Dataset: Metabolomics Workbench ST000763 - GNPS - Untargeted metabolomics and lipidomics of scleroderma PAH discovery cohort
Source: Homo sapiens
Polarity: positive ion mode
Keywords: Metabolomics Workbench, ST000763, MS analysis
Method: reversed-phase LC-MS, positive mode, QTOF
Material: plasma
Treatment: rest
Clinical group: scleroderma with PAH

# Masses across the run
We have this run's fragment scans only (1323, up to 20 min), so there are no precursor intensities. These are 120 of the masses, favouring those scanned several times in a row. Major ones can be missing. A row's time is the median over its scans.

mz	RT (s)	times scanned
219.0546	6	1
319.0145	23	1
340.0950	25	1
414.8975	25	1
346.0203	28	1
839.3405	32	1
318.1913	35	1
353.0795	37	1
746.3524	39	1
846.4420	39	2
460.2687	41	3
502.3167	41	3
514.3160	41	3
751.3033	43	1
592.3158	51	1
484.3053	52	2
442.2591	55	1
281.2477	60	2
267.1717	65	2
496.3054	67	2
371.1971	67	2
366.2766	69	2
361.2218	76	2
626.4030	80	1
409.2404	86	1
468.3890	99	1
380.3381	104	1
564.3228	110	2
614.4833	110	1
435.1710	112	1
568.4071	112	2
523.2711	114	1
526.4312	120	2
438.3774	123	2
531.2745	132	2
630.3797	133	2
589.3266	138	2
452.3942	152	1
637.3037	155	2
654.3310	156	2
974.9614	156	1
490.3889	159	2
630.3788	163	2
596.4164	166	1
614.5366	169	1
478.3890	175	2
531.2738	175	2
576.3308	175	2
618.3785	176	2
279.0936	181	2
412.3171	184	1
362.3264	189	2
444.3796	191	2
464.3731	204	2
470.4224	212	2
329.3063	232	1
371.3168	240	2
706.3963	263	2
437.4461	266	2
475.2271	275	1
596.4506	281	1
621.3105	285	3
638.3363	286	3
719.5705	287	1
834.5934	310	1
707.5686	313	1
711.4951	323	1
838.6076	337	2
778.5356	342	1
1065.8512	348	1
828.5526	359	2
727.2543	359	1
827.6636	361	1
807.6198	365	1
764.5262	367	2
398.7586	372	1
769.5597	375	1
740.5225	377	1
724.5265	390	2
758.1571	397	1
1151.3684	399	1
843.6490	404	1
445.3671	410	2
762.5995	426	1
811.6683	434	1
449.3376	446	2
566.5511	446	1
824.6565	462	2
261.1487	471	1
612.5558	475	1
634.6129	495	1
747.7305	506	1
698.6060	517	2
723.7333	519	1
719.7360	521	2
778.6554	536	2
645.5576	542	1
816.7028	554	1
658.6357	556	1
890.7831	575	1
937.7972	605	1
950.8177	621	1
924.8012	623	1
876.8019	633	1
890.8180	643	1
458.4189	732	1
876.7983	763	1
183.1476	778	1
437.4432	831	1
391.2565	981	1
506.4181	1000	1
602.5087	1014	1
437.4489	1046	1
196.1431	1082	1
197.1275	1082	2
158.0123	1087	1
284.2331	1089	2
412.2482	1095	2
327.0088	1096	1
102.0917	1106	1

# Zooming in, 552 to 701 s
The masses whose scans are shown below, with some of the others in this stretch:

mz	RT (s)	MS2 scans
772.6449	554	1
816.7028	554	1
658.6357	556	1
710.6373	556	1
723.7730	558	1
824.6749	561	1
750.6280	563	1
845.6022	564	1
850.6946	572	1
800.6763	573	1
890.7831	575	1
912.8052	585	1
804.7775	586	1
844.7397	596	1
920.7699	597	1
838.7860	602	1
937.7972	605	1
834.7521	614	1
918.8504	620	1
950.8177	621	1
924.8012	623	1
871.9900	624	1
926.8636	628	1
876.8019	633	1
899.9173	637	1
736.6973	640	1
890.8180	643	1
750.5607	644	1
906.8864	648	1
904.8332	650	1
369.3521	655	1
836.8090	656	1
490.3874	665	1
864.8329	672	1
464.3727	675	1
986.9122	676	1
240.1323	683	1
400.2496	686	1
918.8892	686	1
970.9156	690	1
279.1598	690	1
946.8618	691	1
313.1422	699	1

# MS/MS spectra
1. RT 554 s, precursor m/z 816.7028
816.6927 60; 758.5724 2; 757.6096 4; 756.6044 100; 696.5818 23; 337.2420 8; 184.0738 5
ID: Best ion formula, uncertain: C49H95NNaO6+. This ion alone may not settle the call. Much of the strong signal is not assigned to this ion.

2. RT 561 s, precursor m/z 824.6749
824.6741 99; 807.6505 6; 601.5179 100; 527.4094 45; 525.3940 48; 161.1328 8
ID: Best ion formula, uncertain: C52H90NO6+.
Peak assignments: 161.1328: C12H17+; 525.3940: C34H53O4+; 527.4094: C34H55O4+; 601.5179: C39H69O4+; 807.6505: C52H87O6+ (loss of NH3); 824.6741: precursor

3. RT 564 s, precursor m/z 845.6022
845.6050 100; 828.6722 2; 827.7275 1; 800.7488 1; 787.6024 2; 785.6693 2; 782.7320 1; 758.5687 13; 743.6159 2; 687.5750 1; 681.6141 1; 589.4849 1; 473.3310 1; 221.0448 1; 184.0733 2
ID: Best ion formula, uncertain: C52H86KO6+. This ion alone may not settle the call.

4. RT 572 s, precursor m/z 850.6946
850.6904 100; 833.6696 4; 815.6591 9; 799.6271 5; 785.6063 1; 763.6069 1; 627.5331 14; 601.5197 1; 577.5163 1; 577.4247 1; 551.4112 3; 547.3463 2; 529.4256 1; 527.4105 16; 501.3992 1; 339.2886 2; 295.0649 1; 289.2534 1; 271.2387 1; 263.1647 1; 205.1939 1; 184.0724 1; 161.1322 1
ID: Best ion formula, uncertain: C54H92NO6+.
Peak assignments: 161.1322: C12H17+; 263.1647: C16H23O3+; 289.2534: C20H33O+; 339.2886: C21H39O3+; 527.4105: C34H55O4+; 529.4256: C34H57O4+; 551.4112: C36H55O4+; 577.4247: C38H57O4+; 601.5197: C39H69O4+; 627.5331: C41H71O4+; 815.6591: C54H87O5+ (loss of H2O + NH3); 833.6696: C54H89O6+ (loss of NH3); 850.6904: precursor

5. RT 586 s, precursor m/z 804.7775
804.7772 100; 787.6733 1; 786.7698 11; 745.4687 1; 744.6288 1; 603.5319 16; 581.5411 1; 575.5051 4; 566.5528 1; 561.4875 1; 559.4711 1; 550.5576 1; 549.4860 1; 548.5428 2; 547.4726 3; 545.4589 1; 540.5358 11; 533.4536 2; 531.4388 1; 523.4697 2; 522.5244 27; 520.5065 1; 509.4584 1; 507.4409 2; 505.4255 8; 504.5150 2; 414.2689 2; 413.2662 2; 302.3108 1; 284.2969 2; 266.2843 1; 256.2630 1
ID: Best ion formula, uncertain: C52H102NO4+. Estimated probability 0.53.
Peak assignments: 284.2969: C18H38NO+; 504.5150: C34H66NO+; 507.4409: C32H59O4+; 522.5244: C34H68NO2+; 540.5358: C34H70NO3+; 548.5428: C36H70NO2+; 566.5528: C36H72NO3+; 786.7698: C52H100NO3+ (loss of H2O); 804.7772: precursor
Structure candidates for C52H101NO4 [M+H]+, most likely first: CCCCCCCCC=CCCCCCCCC(=O)OCC(NC(=O)CCCCCCCCCCCCCCC)C(O)CCCCCCCCCCCCCCC (in silico): 0.14; none of these: 0.86

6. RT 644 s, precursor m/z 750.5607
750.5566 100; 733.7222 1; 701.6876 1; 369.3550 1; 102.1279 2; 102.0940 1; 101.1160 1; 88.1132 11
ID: Ranked ion formulas (unconfirmed): C40H81NO9P+, score 0.10. Fragments with one fitting formula: 102.1279 C6H16N+, 88.1132 C5H14N+.

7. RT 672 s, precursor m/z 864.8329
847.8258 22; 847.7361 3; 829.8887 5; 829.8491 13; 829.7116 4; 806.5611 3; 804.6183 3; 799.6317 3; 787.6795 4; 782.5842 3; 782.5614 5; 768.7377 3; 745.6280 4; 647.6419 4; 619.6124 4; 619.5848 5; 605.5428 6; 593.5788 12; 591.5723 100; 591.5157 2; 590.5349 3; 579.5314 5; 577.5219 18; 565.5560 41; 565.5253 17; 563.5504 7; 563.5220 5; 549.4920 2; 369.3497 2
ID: Best ion formula, uncertain: C55H110NO5+.
Peak assignments: 565.5560: C37H73O3+; 591.5723: C39H75O3+

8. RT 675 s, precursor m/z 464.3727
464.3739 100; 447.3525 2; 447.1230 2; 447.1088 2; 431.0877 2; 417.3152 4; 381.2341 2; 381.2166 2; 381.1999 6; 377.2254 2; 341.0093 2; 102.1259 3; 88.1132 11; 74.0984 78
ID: Composition C28H50NO4+; not identified further. A better scan would help confirm this.

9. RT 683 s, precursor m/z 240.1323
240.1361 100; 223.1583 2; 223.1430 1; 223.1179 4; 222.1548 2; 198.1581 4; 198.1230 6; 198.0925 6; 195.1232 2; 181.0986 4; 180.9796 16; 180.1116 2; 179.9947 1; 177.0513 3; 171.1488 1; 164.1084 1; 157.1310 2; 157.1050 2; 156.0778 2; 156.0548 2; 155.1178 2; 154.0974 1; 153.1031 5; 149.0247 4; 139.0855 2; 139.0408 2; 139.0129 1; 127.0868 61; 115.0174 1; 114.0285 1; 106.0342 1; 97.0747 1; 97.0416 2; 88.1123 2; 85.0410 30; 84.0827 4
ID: Best ion formula, uncertain: C11H18N3O3+. Estimated probability 0.59.
Peak assignments: 85.0410: C3H5N2O+; 127.0868: C6H11N2O+; 153.1031: C8H13N2O+ (loss of C3H5NO2); 156.0778: C6H10N3O2+ (loss of C5H8O); 181.0986: C9H13N2O2+ (loss of C2H5NO); 198.1230: C9H16N3O2+ (loss of C2H2O); 240.1361: precursor

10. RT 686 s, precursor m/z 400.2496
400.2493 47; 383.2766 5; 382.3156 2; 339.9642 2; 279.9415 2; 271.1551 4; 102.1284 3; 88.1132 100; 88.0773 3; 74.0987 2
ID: Ranked ion formulas (unconfirmed): C24H34NO4+, score 0.38. Fragments with one fitting formula: 88.1132 C5H14N+.

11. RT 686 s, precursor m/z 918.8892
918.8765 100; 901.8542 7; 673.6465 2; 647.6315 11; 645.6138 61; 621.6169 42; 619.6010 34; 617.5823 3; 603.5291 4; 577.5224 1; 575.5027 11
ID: Composition C59H116NO5+; not identified further. Estimated probability 0.99. Likely class: Glycerolipids.
Peak assignments: 619.6010: C41H79O3+; 621.6169: C41H81O3+; 647.6315: C43H83O3+; 918.8765: precursor

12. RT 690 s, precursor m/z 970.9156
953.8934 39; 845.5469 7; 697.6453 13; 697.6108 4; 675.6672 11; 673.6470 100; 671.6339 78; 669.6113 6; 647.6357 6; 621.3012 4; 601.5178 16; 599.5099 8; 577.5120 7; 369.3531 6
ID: Best ion formula, uncertain: C63H120NO5+. This ion alone may not settle the call. Estimated probability 0.88.
Peak assignments: 369.3531: C27H45+; 601.5178: C39H69O4+; 647.6357: C43H83O3+; 671.6339: C45H83O3+; 673.6470: C45H85O3+; 675.6672: C45H87O3+; 953.8934: C63H117O5+ (loss of NH3)

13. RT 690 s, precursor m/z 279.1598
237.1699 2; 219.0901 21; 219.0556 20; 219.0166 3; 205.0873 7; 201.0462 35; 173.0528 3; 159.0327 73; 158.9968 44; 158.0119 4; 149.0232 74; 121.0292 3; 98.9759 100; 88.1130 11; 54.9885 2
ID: Reads as calcium adduct ion (CaC10H27N2O4+). Estimated probability 0.73.

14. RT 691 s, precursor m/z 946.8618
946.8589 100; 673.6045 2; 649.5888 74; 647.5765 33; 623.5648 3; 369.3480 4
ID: Best ion formula, uncertain: C63H112NO4+.

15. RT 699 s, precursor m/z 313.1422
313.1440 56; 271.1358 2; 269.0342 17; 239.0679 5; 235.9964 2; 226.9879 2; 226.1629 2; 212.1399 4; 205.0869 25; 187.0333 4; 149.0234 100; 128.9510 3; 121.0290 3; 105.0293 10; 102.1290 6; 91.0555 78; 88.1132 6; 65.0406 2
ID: Fragments with one fitting formula: 102.1290 C6H16N+, 91.0555 C7H7+, 88.1132 C5H14N+.

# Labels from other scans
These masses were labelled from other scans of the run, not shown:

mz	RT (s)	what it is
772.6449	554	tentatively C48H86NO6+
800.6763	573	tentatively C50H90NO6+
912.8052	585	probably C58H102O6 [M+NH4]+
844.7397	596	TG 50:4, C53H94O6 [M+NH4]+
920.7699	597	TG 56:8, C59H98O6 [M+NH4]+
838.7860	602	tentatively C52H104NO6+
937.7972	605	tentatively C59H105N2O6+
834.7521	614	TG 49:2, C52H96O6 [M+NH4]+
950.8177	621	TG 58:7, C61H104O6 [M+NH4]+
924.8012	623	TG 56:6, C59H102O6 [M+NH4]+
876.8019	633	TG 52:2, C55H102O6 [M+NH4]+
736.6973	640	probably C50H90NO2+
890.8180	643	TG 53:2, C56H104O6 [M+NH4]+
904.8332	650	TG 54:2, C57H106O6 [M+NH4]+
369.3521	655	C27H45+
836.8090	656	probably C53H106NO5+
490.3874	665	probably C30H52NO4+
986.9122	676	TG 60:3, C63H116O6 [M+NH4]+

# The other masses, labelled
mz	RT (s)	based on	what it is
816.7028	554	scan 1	tentatively C49H95NNaO6+ (the spectrum may be mixed)
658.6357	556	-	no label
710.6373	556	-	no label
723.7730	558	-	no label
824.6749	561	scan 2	tentatively C52H90NO6+
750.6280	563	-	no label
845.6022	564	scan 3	tentatively C52H86KO6+
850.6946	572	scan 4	tentatively C54H92NO6+
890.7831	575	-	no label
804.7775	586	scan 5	tentatively C52H102NO4+
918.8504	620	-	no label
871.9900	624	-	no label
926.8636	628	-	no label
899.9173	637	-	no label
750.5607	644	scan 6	no label
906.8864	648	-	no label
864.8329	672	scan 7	tentatively C55H110NO5+
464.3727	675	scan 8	probably C28H50NO4+
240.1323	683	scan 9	tentatively C11H18N3O3+
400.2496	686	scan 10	no label
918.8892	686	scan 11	C59H116NO5+
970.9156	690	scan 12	tentatively C63H120NO5+
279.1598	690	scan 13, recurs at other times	probably a calcium adduct ion (perhaps background, or a peak's tail)
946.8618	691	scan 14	tentatively C63H112NO4+
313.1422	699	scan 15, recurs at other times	no label (perhaps background, or a peak's tail)